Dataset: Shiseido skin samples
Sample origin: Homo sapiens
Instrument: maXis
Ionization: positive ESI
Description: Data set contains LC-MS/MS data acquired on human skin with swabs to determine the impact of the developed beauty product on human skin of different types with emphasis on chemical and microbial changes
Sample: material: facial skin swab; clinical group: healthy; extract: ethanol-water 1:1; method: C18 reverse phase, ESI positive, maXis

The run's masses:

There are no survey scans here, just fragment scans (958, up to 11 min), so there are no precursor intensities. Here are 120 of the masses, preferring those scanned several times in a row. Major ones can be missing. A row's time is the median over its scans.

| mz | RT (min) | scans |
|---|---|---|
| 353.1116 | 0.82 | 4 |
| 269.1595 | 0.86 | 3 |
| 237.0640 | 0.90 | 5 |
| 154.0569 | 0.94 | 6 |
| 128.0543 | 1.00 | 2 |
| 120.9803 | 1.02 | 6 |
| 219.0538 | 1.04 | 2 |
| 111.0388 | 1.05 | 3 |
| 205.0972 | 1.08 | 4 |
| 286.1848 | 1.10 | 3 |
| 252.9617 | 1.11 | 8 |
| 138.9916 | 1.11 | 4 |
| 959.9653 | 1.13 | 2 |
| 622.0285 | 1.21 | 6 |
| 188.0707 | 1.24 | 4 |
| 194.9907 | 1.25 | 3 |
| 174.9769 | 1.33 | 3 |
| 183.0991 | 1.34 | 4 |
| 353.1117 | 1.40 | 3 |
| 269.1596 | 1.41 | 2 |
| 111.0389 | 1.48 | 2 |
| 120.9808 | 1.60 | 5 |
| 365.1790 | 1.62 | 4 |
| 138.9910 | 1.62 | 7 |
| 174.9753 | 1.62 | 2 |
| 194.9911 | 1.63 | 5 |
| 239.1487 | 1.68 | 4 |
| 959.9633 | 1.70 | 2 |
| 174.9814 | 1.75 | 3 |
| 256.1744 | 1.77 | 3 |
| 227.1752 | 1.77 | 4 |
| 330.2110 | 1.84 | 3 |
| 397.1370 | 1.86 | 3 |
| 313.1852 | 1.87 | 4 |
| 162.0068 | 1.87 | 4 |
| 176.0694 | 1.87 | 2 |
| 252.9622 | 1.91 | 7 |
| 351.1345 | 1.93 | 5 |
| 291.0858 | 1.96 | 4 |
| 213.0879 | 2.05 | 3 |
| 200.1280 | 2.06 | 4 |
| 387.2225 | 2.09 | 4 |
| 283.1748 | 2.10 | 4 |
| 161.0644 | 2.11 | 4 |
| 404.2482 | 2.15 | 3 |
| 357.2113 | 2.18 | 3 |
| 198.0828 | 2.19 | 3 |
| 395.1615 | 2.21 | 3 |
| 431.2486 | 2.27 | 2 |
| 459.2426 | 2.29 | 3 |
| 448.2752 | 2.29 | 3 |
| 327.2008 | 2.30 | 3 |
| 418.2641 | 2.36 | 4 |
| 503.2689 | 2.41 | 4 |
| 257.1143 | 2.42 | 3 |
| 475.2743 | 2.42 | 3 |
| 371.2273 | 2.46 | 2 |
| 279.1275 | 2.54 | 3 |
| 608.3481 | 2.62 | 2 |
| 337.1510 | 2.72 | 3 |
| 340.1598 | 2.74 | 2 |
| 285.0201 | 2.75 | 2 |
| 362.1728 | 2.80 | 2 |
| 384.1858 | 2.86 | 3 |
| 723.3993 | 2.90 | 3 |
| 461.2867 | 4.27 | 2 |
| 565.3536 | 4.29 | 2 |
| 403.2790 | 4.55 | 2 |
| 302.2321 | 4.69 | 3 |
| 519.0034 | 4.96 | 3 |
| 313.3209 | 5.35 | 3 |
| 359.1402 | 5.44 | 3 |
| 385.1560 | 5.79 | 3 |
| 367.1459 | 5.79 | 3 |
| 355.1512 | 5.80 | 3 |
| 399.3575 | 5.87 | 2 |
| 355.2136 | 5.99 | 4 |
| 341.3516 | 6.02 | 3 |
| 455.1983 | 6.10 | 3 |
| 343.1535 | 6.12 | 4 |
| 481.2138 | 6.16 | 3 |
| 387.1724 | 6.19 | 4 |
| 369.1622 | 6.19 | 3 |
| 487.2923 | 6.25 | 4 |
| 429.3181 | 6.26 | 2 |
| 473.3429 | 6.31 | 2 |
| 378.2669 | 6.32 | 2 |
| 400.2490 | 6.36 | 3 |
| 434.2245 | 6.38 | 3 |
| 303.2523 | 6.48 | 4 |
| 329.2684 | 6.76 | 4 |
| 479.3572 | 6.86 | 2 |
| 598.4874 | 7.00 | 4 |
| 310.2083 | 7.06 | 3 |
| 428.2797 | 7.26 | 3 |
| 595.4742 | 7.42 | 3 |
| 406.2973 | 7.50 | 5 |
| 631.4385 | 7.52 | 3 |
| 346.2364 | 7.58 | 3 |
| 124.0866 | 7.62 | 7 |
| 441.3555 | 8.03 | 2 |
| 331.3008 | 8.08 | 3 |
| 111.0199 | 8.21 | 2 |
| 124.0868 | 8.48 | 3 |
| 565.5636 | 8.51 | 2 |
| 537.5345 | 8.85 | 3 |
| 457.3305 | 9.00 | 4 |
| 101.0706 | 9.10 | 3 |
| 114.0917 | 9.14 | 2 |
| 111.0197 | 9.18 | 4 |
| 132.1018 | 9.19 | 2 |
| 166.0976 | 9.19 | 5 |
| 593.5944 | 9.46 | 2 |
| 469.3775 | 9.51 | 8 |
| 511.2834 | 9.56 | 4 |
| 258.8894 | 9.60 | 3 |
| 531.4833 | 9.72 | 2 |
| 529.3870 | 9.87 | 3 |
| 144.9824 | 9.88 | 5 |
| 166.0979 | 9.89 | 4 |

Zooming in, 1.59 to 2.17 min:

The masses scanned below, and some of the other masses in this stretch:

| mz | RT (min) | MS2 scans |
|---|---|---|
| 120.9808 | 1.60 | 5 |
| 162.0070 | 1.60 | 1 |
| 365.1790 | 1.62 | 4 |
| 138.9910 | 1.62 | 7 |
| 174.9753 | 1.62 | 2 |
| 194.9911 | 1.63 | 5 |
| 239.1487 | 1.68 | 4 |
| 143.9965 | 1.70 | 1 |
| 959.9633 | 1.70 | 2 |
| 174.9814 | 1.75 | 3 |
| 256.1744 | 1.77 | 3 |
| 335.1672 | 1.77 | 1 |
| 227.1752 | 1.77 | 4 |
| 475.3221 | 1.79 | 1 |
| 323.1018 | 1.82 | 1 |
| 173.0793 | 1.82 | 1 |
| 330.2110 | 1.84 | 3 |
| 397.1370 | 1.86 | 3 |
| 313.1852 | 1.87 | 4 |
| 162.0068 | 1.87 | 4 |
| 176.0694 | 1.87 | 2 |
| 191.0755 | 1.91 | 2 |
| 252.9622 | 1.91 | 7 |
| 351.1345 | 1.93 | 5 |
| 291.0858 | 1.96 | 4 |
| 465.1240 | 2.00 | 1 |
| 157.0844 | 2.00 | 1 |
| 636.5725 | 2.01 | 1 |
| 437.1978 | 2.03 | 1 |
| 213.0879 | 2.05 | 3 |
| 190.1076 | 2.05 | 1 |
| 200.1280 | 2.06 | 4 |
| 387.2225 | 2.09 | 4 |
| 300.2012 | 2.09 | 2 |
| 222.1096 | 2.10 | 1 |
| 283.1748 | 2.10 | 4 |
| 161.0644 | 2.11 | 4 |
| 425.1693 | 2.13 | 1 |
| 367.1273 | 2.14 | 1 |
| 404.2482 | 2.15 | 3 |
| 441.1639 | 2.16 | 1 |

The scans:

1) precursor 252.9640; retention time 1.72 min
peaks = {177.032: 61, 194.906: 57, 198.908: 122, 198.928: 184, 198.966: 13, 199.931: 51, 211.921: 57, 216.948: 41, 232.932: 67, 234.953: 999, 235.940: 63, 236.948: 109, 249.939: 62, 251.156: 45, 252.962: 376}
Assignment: Reads as inorganic or metal-containing ion.

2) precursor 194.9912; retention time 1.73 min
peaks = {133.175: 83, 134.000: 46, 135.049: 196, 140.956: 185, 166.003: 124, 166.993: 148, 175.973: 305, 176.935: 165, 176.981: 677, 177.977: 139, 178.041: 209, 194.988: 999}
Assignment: Likely formula C6H4O6 ([M+Na]+, ion C6H4NaO6+). This scan alone may not settle the call.
Possible structures for C6H4O6 [M+Na]+ (probability): Tetrahydroxyquinone, O=C1C(O)=C(O)C(=O)C(O)=C1O (0.20); 3,5-dihydroxy-4-oxo-4H-pyran-2-carboxylic acid, O=C(O)c1occ(O)c(=O)c1O (0.09); 4-hydroxyfuran-2,3-dicarboxylic acid, O=C(O)c1occ(O)c1C(=O)O (0.06); 3-hydroxyfuran-2,4-dicarboxylic acid, O=C(O)c1coc(C(=O)O)c1O (in silico) (0.03); none of these (0.62)
Annotated peaks: 166.993 = C5H4NaO5+ (CO lost)

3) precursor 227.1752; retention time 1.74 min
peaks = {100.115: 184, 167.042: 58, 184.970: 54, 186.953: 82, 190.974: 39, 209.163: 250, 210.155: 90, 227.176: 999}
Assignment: Best ion formula, uncertain: C12H23N2O2+.

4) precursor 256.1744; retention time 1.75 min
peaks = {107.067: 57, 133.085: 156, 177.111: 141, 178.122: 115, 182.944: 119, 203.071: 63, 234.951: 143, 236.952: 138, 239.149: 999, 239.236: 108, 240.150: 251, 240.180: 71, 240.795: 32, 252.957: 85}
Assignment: [M+NH4]+ of C10H22O6, probably pentaethylene glycol, OCCOCCOCCOCCOCCO. This scan alone may not settle the call.
Possible structures for C10H22O6 [M+NH4]+ (probability): pentaethylene glycol, OCCOCCOCCOCCOCCO (0.82); none of these (0.18)
Annotated peaks: 239.149 = C10H23O6+ (NH3 lost); 177.111 = C8H17O4+; 133.085 = C6H13O3+

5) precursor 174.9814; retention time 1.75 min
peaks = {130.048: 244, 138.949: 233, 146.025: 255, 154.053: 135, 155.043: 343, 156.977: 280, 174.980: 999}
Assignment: Reads as inorganic or metal-containing ion. This scan alone may not settle the call.

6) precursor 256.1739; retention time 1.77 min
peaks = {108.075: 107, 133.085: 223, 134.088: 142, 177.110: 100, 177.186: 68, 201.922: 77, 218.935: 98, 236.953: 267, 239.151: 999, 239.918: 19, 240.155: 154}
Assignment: [M+NH4]+ of C10H22O6, probably pentaethylene glycol, OCCOCCOCCOCCOCCO. This scan alone may not settle the call.
Possible structures for C10H22O6 [M+NH4]+ (probability): pentaethylene glycol, OCCOCCOCCOCCOCCO (0.81); none of these (0.19)
Annotated peaks: 239.151 = C10H23O6+ (NH3 lost); 133.085 = C6H13O3+

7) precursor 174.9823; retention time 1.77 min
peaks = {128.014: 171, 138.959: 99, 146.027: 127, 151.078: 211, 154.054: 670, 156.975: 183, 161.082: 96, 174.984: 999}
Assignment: Reads as inorganic or metal-containing ion. This scan alone may not settle the call.

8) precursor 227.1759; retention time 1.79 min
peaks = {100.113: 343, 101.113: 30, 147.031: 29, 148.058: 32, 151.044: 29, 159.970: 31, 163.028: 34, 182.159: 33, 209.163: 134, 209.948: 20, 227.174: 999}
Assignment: Likely formula C12H22N2O2 ([M+H]+, ion C12H23N2O2+). This scan alone may not settle the call.
Possible structures for C12H22N2O2 [M+H]+ (probability): 1,8-diazacyclotetradecane-2,7-dione, O=C1CCCCC(=O)NCCCCCCN1 (0.39); none of these (0.61)
Annotated peaks: 227.174 = C12H23N2O2+ precursor; 209.163 = C12H21N2O+ (H2O lost); 100.113 = C6H14N+ (C6H9NO2 lost)

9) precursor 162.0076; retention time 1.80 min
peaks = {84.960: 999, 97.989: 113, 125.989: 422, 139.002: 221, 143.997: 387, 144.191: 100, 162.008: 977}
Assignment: Reads as metal adduct ion.

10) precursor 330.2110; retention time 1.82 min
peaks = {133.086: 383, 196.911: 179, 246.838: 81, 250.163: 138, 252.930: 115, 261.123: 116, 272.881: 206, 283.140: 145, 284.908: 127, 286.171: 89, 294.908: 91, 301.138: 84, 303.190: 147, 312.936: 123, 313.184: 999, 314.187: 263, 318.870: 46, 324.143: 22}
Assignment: Best ion formula, uncertain: C13H32NO8+. Another ion of the same compound would help confirm this.
Annotated peaks: 313.184 = C13H29O8+ (NH3 lost); 250.163 = C11H24NO5+; 133.086 = C6H13O3+

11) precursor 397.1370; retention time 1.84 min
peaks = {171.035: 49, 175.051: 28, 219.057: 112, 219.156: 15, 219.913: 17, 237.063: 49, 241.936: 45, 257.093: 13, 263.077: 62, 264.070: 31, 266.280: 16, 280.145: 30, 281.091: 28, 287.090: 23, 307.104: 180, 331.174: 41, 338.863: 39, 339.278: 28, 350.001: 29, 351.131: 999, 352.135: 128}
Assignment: Neutral losses: CH2O2 to 351.131. Ranked ion formulas (unconfirmed): C16H21N4O8+, score 0.13.

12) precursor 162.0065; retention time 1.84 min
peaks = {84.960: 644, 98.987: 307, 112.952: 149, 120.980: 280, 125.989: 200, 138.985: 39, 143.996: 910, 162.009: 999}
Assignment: Reads as inorganic or metal-containing ion. This scan alone may not settle the call.

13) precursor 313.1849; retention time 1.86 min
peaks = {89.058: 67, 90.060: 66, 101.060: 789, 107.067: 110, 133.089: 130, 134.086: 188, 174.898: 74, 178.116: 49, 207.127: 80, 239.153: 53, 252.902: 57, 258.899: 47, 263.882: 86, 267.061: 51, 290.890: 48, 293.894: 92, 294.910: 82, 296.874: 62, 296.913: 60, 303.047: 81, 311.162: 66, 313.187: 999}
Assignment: Ion formula C13H29O8+; adduct and structure open. This scan alone may not settle the call.

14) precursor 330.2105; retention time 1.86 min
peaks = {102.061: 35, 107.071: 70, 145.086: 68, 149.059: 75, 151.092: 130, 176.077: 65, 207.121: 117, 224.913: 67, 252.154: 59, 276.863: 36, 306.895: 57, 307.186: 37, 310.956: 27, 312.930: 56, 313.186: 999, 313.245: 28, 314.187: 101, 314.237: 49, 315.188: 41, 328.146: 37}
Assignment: Best ion formula, uncertain: C13H32NO8+. Another ion of the same compound would help confirm this.
Annotated peaks: 313.186 = C13H29O8+ (NH3 lost); 149.059 = C9H9O2+; 145.086 = C7H13O3+; 107.071 = C4H11O3+

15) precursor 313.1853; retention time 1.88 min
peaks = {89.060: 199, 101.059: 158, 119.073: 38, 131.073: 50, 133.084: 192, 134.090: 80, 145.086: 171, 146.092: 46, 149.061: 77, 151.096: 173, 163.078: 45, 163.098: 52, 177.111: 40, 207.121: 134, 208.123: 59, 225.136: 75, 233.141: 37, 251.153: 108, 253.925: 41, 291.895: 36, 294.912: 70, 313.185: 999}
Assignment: Likely formula C13H28O8 ([M+H]+, ion C13H29O8+).

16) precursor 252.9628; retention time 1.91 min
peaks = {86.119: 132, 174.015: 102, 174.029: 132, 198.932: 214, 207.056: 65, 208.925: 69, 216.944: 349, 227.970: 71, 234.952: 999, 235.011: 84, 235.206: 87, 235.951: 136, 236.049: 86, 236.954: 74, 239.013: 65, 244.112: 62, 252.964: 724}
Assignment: Reads as inorganic or metal-containing ion.

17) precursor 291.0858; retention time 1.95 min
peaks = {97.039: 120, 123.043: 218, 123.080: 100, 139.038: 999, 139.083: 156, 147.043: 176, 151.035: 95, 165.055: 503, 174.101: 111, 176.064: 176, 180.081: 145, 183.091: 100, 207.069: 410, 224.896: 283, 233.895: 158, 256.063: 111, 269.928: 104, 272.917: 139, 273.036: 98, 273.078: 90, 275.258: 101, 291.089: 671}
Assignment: Likely formula C15H14O6 ([M+H]+, ion C15H15O6+).
Possible structures for C15H14O6 [M+H]+ (probability): epicatechin, Oc1cc(O)c2c(c1)OC(c1ccc(O)c(O)c1)C(O)C2 (0.29); O=C1C=CC(C2Oc3cc(O)cc(O)c3CC2O)CC1=O (0.05); Oc1cc(O)c2c(c1)OC(c1cc(O)c(O)c(O)c1)CC2 (0.04); none of these (0.62)
Annotated peaks: 291.089 = C15H15O6+ precursor; 273.078 = C15H13O5+ (H2O lost); 165.055 = C9H9O3+ (C6H6O3 lost); 147.043 = C9H7O2+ (C6H8O4 lost); 139.038 = C7H7O3+ (C8H8O3 lost); 123.080 = C8H11O+ (C7H4O5 lost); 123.043 = C7H7O2+ (C8H8O4 lost)

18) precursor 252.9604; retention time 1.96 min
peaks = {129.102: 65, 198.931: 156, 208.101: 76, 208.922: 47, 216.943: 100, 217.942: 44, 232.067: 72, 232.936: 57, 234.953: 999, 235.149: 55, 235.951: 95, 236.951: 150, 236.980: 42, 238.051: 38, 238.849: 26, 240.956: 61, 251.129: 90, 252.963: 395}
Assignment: Reads as inorganic or metal-containing ion.

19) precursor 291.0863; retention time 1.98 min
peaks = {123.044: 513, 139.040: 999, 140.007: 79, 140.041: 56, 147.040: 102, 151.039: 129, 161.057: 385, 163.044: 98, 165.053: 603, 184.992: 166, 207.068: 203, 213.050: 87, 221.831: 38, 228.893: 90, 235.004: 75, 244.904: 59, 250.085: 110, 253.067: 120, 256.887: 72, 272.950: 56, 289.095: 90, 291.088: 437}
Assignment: Likely formula C15H14O6 ([M+H]+, ion C15H15O6+). This scan alone may not settle the call.
Possible structures for C15H14O6 [M+H]+ (probability): epicatechin, Oc1cc(O)c2c(c1)OC(c1ccc(O)c(O)c1)C(O)C2 (0.32); 3`,4,4`,5,7-Pentahydroxyflavan, Oc1cc(O)c2c(c1)OC(c1ccc(O)c(O)c1)CC2O (0.05); 2-(2,3-dihydroxyphenyl)-3,4-dihydro-2H-chromene-3,5,7-triol, Oc1cc(O)c2c(c1)OC(c1cccc(O)c1O)C(O)C2 (0.03); none of these (0.60)
Annotated peaks: 291.088 = C15H15O6+ precursor; 165.053 = C9H9O3+ (C6H6O3 lost); 151.039 = C8H7O3+ (C7H8O3 lost); 139.040 = C7H7O3+ (C8H8O3 lost); 123.044 = C7H7O2+ (C8H8O4 lost)

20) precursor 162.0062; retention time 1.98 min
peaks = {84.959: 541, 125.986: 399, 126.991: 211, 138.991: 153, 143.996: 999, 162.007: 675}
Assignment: Reads as inorganic or metal-containing ion. This scan alone may not settle the call.

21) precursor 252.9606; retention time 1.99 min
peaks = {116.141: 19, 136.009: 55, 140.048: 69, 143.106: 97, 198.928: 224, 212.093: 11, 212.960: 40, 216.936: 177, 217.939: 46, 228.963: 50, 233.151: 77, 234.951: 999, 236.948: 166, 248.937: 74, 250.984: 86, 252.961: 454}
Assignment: Reads as inorganic or metal-containing ion.

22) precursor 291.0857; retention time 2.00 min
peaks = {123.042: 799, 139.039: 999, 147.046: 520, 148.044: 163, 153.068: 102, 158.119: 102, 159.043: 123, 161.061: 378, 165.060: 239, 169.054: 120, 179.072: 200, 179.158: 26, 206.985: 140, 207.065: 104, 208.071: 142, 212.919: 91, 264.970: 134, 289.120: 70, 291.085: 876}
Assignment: Likely formula C15H14O6 ([M+H]+, ion C15H15O6+). This scan alone may not settle the call.
Possible structures for C15H14O6 [M+H]+ (probability): epicatechin, Oc1cc(O)c2c(c1)OC(c1ccc(O)c(O)c1)C(O)C2 (0.23); 3`,4,4`,5,7-Pentahydroxyflavan, Oc1cc(O)c2c(c1)OC(c1ccc(O)c(O)c1)CC2O (0.03); none of these (0.74)
Annotated peaks: 291.085 = C15H15O6+ precursor; 207.065 = C11H11O4+ (C4H4O2 lost); 179.072 = C10H11O3+ (C5H4O3 lost); 161.061 = C10H9O2+ (C5H6O4 lost); 159.043 = C10H7O2+ (C5H8O4 lost); 147.046 = C9H7O2+ (C6H8O4 lost); 139.039 = C7H7O3+ (C8H8O3 lost)

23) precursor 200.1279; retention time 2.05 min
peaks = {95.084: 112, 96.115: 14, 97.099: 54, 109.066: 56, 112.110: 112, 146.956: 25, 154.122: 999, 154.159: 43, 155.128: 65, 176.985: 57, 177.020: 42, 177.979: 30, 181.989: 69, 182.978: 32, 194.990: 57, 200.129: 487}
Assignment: Ion formula C10H18NO3+; adduct and structure open. This scan alone may not settle the call.
Annotated peaks: 200.129 = C10H18NO3+ precursor; 154.122 = C9H16NO+ (CH2O2 lost); 109.066 = C7H9O+ (C3H9NO2 lost); 95.084 = C7H11+ (C3H7NO3 lost)

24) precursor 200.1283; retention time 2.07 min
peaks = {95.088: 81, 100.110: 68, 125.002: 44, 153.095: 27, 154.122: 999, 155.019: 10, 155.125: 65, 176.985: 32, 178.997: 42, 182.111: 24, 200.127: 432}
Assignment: Likely formula C10H17NO3 ([M+H]+, ion C10H18NO3+). This scan alone may not settle the call.
Annotated peaks: 200.127 = C10H18NO3+ precursor; 154.122 = C9H16NO+ (CH2O2 lost)

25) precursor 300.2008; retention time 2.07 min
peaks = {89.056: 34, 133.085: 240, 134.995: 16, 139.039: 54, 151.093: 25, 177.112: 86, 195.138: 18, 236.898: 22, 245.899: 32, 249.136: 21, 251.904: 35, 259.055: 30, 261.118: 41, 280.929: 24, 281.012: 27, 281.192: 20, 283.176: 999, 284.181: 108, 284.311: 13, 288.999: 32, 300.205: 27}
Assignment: Best ion formula, uncertain: C12H30NO7+. Another ion of the same compound would help confirm this.
Annotated peaks: 300.205 = C12H30NO7+ precursor; 283.176 = C12H27O7+ (NH3 lost); 139.039 = C7H7O3+; 133.085 = C6H13O3+

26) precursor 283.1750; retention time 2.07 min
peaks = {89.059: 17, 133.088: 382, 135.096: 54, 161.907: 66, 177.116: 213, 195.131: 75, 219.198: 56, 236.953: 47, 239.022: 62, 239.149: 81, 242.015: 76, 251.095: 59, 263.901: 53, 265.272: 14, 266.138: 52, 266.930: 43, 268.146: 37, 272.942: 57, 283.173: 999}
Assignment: Tentatively Hexaethylene glycol, OCCOCCOCCOCCOCCOCCO or a related isomer (C12H26O7, [M+H]+).

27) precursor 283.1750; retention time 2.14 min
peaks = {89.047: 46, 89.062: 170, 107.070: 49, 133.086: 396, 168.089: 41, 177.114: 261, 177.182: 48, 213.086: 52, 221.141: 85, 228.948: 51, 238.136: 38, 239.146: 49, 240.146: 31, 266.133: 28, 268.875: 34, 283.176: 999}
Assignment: Tentatively Hexaethylene glycol, OCCOCCOCCOCCOCCOCCO or a related isomer (C12H26O7, [M+H]+). Class: Organooxygen compounds. This scan alone may not settle the call.
Possible structures for C12H26O7 [M+H]+ (probability): Hexaethylene glycol, OCCOCCOCCOCCOCCOCCO (0.35); none of these (0.65)
Annotated peaks: 283.176 = C12H27O7+ precursor; 221.141 = C10H21O5+ (C2H6O2 lost); 177.114 = C8H17O4+ (C4H10O3 lost); 133.086 = C6H13O3+ (C6H14O4 lost); 107.070 = C4H11O3+ (C8H16O4 lost)

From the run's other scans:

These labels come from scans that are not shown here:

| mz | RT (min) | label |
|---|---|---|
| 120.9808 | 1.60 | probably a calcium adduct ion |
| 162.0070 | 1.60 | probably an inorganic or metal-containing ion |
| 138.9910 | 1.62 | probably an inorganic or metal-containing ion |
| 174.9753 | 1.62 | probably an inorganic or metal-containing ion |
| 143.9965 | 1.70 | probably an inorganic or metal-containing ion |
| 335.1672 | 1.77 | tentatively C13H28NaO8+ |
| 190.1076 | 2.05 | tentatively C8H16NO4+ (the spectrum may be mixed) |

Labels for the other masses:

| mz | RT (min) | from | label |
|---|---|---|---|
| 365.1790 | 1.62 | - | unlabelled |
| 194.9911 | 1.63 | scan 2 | probably C6H4O6 [M+Na]+ |
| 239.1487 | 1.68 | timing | probably [M+H]+ of the molecule that gives 256.1744 (likely pentaethylene glycol), usually a lab contaminant |
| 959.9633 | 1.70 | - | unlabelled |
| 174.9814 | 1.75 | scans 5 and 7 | probably an inorganic or metal-containing ion |
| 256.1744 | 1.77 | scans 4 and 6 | likely pentaethylene glycol, C10H22O6 [M+NH4]+, usually a lab contaminant |
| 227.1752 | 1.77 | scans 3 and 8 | probably C12H22N2O2 [M+H]+ |
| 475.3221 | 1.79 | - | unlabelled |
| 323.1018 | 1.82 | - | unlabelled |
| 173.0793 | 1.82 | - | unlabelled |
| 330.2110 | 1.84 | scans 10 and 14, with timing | probably [M+NH4]+ of the molecule that gives 313.1852 (C13H28O8) |
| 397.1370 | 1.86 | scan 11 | unlabelled |
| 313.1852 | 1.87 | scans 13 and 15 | probably C13H28O8 [M+H]+ |
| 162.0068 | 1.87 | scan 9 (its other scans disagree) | probably a metal adduct ion |
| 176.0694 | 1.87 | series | probably an ethoxylated polymer, one of a series with steps of C2H4O |
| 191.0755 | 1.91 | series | probably an ethoxylated polymer, one of a series with steps of C2H4O |
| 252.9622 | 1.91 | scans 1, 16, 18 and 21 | probably an inorganic or metal-containing ion |
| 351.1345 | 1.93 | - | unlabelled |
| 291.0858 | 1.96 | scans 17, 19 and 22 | probably C15H14O6 [M+H]+ |
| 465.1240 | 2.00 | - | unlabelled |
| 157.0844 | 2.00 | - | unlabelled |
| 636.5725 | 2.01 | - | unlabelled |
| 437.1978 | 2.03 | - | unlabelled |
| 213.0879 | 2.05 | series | probably an ethoxylated polymer, one of a series with steps of C2H4O |
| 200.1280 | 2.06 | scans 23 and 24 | probably C10H17NO3 [M+H]+ |
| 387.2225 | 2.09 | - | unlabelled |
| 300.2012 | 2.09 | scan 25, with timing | probably [M+NH4]+ of the molecule that gives 283.1748 (tentatively Hexaethylene glycol or an isomer), usually a lab contaminant |
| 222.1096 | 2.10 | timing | probably [M+Na]+ of the molecule that gives 200.1280 (C10H17NO3) |
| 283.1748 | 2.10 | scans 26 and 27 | tentatively Hexaethylene glycol or an isomer, C12H26O7 [M+H]+, usually a lab contaminant |
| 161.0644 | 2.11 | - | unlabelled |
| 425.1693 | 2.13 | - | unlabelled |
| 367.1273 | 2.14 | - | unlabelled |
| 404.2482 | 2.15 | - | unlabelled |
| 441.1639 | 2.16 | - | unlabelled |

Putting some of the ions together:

- At 1.77 min, 2 masses probably come from one molecule, likely pentaethylene glycol (C10H22O6), usually a lab contaminant: 256.1744 [M+NH4]+ and 239.1487 [M+H]+.
- At 1.87 min, 2 masses probably come from one molecule, C13H28O8: 313.1852 [M+H]+ and 330.2110 [M+NH4]+.
- At 2.06 min, 2 masses probably come from one molecule, C10H17NO3: 200.1280 [M+H]+ and 222.1096 [M+Na]+.
- At 2.10 min, 2 masses probably come from one molecule, tentatively Hexaethylene glycol or an isomer (C12H26O7), usually a lab contaminant: 283.1748 [M+H]+ and 300.2012 [M+NH4]+.